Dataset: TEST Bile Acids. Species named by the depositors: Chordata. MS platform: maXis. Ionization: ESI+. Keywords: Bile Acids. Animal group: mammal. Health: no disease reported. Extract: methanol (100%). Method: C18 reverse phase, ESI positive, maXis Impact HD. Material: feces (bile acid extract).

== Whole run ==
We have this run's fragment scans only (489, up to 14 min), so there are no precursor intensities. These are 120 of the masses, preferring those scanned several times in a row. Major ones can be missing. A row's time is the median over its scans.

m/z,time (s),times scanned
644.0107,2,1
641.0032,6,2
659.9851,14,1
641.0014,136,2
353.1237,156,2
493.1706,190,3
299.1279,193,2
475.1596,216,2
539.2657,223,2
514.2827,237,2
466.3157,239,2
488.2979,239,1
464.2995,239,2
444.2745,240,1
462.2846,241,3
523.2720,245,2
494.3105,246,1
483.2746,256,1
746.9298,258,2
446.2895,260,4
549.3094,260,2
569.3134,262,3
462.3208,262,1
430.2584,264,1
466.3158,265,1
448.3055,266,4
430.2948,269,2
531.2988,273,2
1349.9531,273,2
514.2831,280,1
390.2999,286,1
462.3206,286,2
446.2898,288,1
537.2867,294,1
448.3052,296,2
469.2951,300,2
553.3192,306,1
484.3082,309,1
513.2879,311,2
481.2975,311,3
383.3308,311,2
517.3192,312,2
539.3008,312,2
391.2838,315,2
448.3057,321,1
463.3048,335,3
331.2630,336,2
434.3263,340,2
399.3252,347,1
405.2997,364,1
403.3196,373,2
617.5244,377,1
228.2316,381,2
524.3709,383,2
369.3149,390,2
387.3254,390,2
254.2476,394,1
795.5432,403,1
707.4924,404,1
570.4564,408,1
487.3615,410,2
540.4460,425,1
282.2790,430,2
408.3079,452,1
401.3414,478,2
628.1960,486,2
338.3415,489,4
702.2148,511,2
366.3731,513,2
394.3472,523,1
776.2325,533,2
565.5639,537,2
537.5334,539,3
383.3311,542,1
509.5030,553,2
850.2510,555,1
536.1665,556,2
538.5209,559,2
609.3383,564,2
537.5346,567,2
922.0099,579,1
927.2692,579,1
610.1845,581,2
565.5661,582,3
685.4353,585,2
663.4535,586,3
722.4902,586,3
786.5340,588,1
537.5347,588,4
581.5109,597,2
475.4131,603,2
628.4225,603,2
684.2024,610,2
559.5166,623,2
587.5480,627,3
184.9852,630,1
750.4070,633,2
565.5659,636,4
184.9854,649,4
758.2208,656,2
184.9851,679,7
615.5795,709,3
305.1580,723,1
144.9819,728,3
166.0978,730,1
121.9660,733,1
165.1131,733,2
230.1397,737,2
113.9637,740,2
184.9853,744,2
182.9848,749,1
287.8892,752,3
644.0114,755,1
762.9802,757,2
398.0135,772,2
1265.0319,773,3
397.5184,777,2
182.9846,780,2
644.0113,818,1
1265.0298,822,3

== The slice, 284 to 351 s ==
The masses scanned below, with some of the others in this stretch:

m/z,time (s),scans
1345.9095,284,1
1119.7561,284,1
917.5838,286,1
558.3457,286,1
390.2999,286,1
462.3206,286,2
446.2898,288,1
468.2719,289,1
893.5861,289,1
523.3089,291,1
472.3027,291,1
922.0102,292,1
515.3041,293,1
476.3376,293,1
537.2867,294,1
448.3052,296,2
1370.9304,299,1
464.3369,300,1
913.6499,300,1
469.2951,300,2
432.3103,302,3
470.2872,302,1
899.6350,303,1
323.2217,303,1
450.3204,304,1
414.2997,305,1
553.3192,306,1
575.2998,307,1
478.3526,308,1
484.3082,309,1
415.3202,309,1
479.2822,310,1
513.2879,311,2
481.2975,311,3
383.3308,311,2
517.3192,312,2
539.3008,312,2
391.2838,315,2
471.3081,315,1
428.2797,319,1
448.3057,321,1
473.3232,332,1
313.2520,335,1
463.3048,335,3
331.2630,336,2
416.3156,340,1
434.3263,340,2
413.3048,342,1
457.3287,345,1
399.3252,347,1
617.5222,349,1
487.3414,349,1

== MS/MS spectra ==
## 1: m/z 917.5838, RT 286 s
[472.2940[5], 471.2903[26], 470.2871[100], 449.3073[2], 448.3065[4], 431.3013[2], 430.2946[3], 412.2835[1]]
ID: Tentative composition C52H82N2NaO10+.

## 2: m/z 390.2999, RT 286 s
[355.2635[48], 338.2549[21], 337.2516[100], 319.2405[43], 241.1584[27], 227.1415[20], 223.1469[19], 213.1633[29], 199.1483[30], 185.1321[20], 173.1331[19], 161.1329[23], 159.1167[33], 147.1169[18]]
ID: Precursor loses H2O + NH3 to 355.2635. Tentatively CC(CCC(N)=O)C1CCC2C3C(=O)CC4CC(O)CCC4(C)C3CCC12C (C24H39NO3, [M+H]+).
Structure candidates for C24H39NO3 [M+H]+, most likely first:
  CC(CCC(N)=O)C1CCC2C3C(=O)CC4CC(O)CCC4(C)C3CCC12C 55%
  other 45%

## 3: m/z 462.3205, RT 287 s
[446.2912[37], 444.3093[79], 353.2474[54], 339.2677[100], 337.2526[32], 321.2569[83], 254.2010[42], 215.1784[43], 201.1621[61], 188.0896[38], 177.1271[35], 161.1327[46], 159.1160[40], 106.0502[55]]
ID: The ion is C27H44NO5+. Likely class: Steroids and steroid derivatives.

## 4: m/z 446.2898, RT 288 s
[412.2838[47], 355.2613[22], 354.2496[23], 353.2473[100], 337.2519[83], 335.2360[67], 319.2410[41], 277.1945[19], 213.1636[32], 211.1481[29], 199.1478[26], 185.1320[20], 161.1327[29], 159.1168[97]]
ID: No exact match. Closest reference: glycohyocholic acid, CC(CCC(=O)NCC(=O)O)C1CCC2C3C(O)C(O)C4CC(O)CCC4(C)C3CCC12C ([M+H-H2O]+ 448.3057), shifted by -2.0157 (-H2). That gives C26H40NO5+. Treat the relationship as a lead only.

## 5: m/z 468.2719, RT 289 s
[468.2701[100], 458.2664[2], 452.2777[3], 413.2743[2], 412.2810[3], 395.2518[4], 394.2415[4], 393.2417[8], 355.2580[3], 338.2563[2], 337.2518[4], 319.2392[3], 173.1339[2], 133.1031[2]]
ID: The ion is C26H39NNaO5+. Another ion of the same compound would help confirm this.

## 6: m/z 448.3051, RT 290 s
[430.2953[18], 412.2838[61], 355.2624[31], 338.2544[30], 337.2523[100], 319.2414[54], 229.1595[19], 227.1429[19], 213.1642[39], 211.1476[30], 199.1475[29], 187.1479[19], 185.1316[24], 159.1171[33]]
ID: The ion is C26H42NO5+. Likely class: Steroids and steroid derivatives.

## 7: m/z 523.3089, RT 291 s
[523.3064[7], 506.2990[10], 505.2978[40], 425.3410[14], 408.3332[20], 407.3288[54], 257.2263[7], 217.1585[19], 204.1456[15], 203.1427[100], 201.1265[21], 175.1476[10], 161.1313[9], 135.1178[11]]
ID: Precursor loses H2O to 505.2978. Tentative composition C29H47O6S+.

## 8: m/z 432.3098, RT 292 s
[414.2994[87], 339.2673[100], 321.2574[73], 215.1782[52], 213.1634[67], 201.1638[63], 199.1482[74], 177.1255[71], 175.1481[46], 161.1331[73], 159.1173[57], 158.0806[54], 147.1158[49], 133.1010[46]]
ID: The ion is C26H42NO4+.

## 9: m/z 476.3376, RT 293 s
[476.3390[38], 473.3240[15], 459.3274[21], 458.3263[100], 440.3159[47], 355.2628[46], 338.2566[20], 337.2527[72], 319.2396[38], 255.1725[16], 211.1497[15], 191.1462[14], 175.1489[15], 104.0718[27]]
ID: Precursor loses H2O to 458.3263, 2 H2O to 440.3159.

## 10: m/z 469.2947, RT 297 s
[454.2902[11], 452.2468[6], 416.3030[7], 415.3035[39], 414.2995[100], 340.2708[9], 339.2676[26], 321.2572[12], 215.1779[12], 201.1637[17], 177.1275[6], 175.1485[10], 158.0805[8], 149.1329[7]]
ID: Low-mass fragments fit 158.0805 C7H12NO3+.

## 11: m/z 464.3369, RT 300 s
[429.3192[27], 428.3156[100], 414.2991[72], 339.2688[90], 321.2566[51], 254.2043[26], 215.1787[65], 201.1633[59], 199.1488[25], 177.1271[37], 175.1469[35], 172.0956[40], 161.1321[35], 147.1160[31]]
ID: Ala-DCA, CC(NC(=O)CCC(C)C1CCC2C3CCC4CC(O)CCC4(C)C3CC(O)C12C)C(=O)O or a close isomer (C27H45NO5, [M+H]+). Likely class: Steroids and steroid derivatives.
Structure candidates for C27H45NO5 [M+H]+, most likely first:
  Ala-DCA, CC(NC(=O)CCC(C)C1CCC2C3CCC4CC(O)CCC4(C)C3CC(O)C12C)C(=O)O 8%
  CC(CCC(=O)N(C)CC(=O)O)C1CCC2C3C(O)CC4CCCCC4(C)C3CC(O)C12C 4%
  CC(CCC(=O)N(C)CC(=O)O)C1CCC2C3CCC4CC(O)CCC4(C)C3CC(O)C12C 3%
  other 85%

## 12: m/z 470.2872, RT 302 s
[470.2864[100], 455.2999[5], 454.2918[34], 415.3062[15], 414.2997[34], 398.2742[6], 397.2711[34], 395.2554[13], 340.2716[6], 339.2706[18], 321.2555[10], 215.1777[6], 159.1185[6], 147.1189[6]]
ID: The ion is C26H41NNaO5+. Likely class: Steroids and steroid derivatives. Another ion of the same compound would help confirm this.

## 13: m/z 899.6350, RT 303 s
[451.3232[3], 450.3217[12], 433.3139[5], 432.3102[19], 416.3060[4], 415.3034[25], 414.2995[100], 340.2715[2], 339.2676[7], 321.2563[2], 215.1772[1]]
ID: The ion is C52H87N2O10+. Likely class: Steroids and steroid derivatives.

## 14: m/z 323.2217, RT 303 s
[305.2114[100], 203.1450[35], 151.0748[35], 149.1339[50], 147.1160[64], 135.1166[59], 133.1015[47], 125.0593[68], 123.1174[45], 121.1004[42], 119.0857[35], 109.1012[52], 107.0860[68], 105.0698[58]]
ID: Precursor loses H2O to 305.2114. Ion C19H31O4+, likely [M+H]+ of C19H30O4; structure open.
Structure candidates for C19H30O4 [M+H]+, most likely first:
  CC1OC(=O)C(=CCCCCCCCCCC=CC2CO2)C1O (in silico) 10%
  CC(CCC1(C)C2=CCCC(C)(C(=O)O)C2CCC1C)C(=O)O 4%
  other 86%

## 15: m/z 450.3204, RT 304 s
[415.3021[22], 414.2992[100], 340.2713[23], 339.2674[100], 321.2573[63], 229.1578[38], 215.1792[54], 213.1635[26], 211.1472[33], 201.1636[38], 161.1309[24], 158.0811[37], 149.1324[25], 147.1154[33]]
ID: The ion is C26H44NO5+. Likely class: Steroids and steroid derivatives. May be an in-source fragment.

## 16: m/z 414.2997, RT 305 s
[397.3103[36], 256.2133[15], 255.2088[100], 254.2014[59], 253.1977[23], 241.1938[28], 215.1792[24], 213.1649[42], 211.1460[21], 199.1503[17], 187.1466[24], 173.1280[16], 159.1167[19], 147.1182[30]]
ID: The ion is C26H40NO3+. May be an in-source fragment.

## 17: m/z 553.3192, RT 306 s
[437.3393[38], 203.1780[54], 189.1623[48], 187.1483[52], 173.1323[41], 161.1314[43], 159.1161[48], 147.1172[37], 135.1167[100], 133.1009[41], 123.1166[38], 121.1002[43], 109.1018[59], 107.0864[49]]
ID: Tentative composition C30H49O7S+.

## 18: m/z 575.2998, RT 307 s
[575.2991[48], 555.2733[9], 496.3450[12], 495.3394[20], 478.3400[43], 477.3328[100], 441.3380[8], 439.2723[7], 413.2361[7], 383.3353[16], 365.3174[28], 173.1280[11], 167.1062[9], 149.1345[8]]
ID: Tentative composition C30H48NaO7S+.

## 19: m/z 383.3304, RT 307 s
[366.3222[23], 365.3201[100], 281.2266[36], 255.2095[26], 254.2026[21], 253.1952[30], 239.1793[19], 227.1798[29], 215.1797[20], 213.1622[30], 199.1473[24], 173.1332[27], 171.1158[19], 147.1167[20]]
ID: The ion is C27H43O+. Likely class: Steroids and steroid derivatives. May be an in-source fragment.

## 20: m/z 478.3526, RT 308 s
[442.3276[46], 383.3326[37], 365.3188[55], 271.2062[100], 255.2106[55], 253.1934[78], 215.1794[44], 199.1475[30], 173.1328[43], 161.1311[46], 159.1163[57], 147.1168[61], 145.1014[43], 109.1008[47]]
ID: Ion C28H48NO5+, likely [M+H]+ of C28H47NO5; structure open.

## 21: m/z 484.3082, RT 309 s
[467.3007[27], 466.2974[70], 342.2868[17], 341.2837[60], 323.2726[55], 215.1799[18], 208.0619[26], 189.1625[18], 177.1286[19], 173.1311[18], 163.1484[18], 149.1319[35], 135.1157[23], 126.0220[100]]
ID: [M+H]+, C26H45NO5S, CC(CCC(=O)NCCS(=O)(=O)O)C1CCC2C3CCC4CC(O)CCC4(C)C3CCC12C, Taurolithocholic acid [level 2] Ambiguous: CC(CCC(=O)NCCS(=O)(=O)O)C1CCC2C3CCC4CCCCC4(C)C3CC(O)C12C fits too. (Lipids and lipid-like molecules / Steroids and steroid derivatives)

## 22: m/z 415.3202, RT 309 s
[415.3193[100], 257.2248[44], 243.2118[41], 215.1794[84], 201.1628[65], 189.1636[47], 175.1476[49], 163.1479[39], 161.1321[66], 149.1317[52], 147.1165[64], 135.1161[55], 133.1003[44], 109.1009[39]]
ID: The ion is C27H43O3+. Likely class: Steroids and steroid derivatives.

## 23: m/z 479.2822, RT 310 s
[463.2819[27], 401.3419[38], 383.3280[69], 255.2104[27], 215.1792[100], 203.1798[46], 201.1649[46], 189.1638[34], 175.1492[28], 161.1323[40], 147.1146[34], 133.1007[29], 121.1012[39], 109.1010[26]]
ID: Low-mass fragments fit 161.1323 C12H17+, 133.1007 C10H13+, 121.1012 C9H13+, 109.1010 C8H13+.

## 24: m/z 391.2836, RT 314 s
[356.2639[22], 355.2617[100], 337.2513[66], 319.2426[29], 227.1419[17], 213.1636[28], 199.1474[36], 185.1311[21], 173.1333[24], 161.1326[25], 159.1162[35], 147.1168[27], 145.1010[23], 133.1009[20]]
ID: Ion C24H39O4+, likely [M+H]+ of C24H38O4; structure open.
Structure candidates, most likely first:
  CC(CCC(=O)O)C1CCC2C3CC(=O)C4CC(O)CCC4(C)C3CCC12C as [M+H]+ 16%
  3beta,7beta-Dihydroxychol-5-en-24-oic Acid, CC(CCC(=O)O)C1CCC2C3C(O)C=C4CC(O)CCC4(C)C3CCC12C as [M+H]+ 6%
  Muricholic acid, CC(CCC(=O)O)C1CCC2C3C(O)C(O)C4CC(O)CCC4(C)C3CCC12C as [M+H-H2O]+ 4%
  12alpha-hydroxy-3-oxo-5beta-cholan-24-oate, CC(CCC(=O)O)C1CCC2C3CCC4CC(=O)CCC4(C)C3CC(O)C12C as [M+H]+ 4%
  other 70%

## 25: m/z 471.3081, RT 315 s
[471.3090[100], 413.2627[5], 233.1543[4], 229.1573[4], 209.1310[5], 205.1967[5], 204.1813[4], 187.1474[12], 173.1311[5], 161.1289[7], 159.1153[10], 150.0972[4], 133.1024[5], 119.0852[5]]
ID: Tentative composition C27H44NaO5+.

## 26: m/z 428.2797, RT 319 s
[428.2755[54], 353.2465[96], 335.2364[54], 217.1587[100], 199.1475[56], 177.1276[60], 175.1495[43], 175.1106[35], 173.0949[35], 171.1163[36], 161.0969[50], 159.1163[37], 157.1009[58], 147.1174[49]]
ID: Precursor loses C2H5NO2 to 353.2465. Low-mass fragments fit 171.1163 C13H15+, 159.1163 C12H15+, 157.1009 C12H13+.

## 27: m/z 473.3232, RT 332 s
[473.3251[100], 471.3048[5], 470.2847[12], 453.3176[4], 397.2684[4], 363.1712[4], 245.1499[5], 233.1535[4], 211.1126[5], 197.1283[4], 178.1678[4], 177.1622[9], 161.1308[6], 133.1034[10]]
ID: The ion is C27H46NaO5+. Another ion of the same compound would help confirm this.

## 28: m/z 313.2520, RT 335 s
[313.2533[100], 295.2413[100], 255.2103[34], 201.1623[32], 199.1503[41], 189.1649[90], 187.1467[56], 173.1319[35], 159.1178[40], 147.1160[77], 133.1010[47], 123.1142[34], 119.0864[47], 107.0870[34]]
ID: Precursor loses H2O to 295.2413. Tentative composition C22H33O+.

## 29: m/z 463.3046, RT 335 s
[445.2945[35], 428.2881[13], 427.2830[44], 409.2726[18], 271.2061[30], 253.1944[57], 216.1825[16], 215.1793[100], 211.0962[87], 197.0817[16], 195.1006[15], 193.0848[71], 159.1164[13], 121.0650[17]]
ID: The ion is C27H43O6+.

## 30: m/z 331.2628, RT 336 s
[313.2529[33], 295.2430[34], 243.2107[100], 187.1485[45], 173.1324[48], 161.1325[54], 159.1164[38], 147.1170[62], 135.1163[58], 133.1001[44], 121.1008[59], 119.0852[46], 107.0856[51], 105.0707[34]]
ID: Precursor loses H2O to 313.2529. Ion C22H35O2+, likely [M+H]+ of C22H34O2; structure open.

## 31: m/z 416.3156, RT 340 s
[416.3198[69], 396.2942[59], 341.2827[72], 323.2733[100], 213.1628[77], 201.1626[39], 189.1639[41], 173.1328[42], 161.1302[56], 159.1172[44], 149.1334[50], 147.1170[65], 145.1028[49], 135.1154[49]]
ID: Precursor loses C2H5NO2 to 341.2827. Low-mass fragments fit 147.1170 C11H15+. Ranked ion formulas (unconfirmed): C26H42NO3+ 0.65.

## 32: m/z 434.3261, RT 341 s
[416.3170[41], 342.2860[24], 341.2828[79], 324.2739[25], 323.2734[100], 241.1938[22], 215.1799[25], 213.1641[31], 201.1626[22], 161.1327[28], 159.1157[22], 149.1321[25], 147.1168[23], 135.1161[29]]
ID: The ion is C26H44NO4+.

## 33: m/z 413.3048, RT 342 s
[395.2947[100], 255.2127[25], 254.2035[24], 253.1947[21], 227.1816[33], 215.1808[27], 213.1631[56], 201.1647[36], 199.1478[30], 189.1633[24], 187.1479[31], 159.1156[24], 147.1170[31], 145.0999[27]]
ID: Precursor loses H2O to 395.2947. Ion C27H41O3+, likely [M+H-2H2O]+ of C27H44O5; structure open. Likely class: Steroids and steroid derivatives.
Structure candidates for C27H44O5 [M+H-2H2O]+, most likely first:
  CC(=CCCC(C)C1CCC2C3C(O)CC4CC(O)CCC4(C)C3CC(O)C12C)C(=O)O 38%
  C=CCC(CC(C)C1CCC2C3C(O)CC4CC(O)CCC4(C)C3CC(O)C12C)C(=O)O 4%
  other 58%

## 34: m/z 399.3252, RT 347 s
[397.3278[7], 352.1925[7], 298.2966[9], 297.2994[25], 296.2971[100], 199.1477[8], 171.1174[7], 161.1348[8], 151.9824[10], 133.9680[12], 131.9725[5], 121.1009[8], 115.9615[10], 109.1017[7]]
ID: Tentative composition C27H43O2+. Some main peaks are unassigned, so the spectrum may be mixed.

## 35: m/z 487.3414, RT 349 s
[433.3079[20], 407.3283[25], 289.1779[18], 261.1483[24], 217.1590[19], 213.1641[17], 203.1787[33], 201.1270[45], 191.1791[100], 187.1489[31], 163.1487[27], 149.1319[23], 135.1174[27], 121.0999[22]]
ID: Ion C30H47O5+, likely [M+H]+ of C30H46O5; structure open.
Structure candidates for C30H46O5 [M+H]+, most likely first:
  Bridgesigenin A, CC1(CO)CC2C3=CCC4C5(C)CCC(O)C(C)(C)C5CCC4(C)C3(C)C3CC2(CC1O)C(=O)O3 20%
  CC1(CO)CC2C3=CCC4C5(C)CCC(O)C(C)(C)C5CCC4(C)C3(C)CC(O)C23CC1OC3=O 6%
  other 74%

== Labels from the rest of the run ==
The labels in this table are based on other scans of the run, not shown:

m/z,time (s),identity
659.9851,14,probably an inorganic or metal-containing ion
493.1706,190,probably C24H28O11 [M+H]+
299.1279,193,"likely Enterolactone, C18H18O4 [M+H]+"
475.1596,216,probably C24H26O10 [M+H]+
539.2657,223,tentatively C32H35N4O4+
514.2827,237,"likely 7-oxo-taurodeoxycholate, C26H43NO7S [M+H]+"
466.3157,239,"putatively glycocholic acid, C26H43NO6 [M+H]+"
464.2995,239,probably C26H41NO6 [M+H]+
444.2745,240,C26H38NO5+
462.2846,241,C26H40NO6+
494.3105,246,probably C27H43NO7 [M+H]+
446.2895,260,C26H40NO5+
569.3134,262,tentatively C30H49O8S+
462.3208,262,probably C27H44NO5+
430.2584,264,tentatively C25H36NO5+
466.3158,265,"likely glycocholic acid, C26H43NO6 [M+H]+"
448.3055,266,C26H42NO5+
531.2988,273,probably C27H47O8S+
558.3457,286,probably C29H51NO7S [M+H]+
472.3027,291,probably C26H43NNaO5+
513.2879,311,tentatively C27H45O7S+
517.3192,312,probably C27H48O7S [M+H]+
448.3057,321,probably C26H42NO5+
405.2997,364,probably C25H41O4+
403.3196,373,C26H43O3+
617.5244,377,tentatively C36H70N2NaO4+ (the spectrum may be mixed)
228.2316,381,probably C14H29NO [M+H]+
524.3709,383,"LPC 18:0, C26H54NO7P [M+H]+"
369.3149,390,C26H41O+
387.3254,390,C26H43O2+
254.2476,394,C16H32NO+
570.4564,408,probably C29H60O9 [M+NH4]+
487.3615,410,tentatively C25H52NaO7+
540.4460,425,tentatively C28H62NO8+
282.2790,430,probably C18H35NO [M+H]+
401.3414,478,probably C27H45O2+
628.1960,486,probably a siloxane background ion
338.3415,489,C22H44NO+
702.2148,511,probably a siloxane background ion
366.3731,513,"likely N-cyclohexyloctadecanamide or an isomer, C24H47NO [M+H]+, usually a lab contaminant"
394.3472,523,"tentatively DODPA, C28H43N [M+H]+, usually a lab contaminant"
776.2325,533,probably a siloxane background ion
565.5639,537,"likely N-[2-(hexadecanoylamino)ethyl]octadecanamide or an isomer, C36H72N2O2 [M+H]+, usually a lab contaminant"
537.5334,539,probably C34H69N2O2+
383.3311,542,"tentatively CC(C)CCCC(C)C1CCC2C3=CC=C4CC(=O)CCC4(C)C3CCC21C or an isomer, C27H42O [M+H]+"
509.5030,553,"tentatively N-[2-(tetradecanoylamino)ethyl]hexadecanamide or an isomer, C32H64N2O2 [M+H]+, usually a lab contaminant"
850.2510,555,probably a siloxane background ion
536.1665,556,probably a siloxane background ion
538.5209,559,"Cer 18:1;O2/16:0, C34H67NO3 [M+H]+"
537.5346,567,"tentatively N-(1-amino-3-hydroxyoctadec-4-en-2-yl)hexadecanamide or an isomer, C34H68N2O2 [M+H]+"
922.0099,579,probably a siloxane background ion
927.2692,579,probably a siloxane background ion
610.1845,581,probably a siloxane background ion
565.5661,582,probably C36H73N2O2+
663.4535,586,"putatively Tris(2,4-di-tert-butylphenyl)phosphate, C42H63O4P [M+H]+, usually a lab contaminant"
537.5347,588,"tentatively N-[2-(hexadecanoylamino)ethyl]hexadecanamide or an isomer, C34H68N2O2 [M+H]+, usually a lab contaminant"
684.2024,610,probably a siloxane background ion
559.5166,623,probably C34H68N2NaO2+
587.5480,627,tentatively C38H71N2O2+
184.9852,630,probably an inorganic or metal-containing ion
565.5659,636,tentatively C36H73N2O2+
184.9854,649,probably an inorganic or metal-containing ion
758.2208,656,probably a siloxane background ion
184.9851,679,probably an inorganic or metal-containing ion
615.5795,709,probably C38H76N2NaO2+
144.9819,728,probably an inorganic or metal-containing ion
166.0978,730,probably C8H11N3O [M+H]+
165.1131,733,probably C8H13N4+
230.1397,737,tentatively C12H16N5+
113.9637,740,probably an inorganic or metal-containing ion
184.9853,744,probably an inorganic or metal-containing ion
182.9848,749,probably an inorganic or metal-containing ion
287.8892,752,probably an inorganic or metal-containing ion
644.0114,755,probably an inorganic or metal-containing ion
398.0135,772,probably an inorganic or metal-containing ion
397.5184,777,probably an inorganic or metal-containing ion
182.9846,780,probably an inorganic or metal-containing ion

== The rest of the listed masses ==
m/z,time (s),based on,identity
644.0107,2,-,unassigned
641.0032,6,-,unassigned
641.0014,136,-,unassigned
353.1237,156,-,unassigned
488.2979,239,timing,probably [M+Na]+ of the molecule that gives 466.3157 (putatively glycocholic acid)
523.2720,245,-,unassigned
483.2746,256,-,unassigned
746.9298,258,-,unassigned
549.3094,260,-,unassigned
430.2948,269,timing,probably [M+H-2H2O]+ of the molecule that gives 466.3158 (likely glycocholic acid)
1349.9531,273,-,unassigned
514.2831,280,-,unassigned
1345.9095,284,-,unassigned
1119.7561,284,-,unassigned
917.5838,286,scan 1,tentatively C52H82N2NaO10+
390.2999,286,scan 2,"tentatively CC(CCC(N)=O)C1CCC2C3C(=O)CC4CC(O)CCC4(C)C3CCC12C, C24H39NO3 [M+H]+"
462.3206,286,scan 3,C27H44NO5+
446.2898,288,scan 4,C26H40NO5+
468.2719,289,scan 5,probably C26H39NNaO5+
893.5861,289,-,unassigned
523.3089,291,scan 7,tentatively C29H47O6S+
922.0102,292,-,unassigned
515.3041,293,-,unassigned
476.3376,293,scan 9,unassigned
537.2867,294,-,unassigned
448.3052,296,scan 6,C26H42NO5+
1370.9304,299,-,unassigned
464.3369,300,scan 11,"Ala-DCA or an isomer, C27H45NO5 [M+H]+"
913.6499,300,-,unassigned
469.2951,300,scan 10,unassigned
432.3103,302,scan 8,C26H42NO4+
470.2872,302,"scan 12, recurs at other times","probably C26H41NNaO5+ (perhaps background, or a peak's tail)"
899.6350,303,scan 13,C52H87N2O10+
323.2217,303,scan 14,probably C19H30O4 [M+H]+
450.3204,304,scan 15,C26H44NO5+
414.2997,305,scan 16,probably C26H40NO3+
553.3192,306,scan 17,tentatively C30H49O7S+
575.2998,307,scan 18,tentatively C30H48NaO7S+
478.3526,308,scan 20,probably C28H47NO5 [M+H]+
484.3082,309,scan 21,"putatively Taurolithocholic acid or an isomer, C26H45NO5S [M+H]+"
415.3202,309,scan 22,C27H43O3+
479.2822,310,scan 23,unassigned
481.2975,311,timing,probably [M+H-2H2O]+ of the molecule that gives 517.3192 (C27H48O7S)
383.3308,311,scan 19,C27H43O+
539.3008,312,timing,probably [M+Na]+ of the molecule that gives 517.3192 (C27H48O7S)
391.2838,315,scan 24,probably C24H38O4 [M+H]+
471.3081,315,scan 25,tentatively C27H44NaO5+
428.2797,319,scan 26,unassigned
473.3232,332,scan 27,probably C27H46NaO5+
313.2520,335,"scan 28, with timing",probably [M+H-H2O]+ of the molecule that gives 331.2630 (C22H34O2)
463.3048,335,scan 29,C27H43O6+
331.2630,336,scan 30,probably C22H34O2 [M+H]+
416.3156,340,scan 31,unassigned
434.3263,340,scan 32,C26H44NO4+
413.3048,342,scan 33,probably C27H44O5 [M+H-2H2O]+
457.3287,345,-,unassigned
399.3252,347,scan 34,tentatively C27H43O2+ (the spectrum may be mixed)
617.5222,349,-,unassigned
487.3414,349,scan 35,probably C30H46O5 [M+H]+
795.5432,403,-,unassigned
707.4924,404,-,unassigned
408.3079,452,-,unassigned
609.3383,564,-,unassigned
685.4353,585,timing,"probably [M+Na]+ of the molecule that gives 663.4535 (putatively Tris(2,4-di-tert-butylphenyl)phosphate), usually a lab contaminant"
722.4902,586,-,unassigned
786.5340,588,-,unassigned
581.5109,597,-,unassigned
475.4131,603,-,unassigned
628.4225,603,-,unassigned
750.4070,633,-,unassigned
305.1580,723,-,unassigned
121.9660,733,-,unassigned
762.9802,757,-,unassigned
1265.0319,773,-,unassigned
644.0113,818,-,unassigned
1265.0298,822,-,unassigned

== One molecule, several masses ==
- At 239 s, 2 masses probably come from one molecule, putatively glycocholic acid (C26H43NO6): 466.3157 [M+H]+ and 488.2979 [M+Na]+.
- At 265 s, 2 masses probably come from one molecule, likely glycocholic acid (C26H43NO6): 466.3158 [M+H]+ and 430.2948 [M+H-2H2O]+.
- At 312 s, 3 masses probably come from one molecule, C27H48O7S: 517.3192 [M+H]+, 539.3008 [M+Na]+ and 481.2975 [M+H-2H2O]+.
- At 336 s, 2 masses probably come from one molecule, C22H34O2: 331.2630 [M+H]+ and 313.2520 [M+H-H2O]+.
- At 586 s, 2 masses probably come from one molecule, putatively Tris(2,4-di-tert-butylphenyl)phosphate (C42H63O4P), usually a lab contaminant: 663.4535 [M+H]+ and 685.4353 [M+Na]+.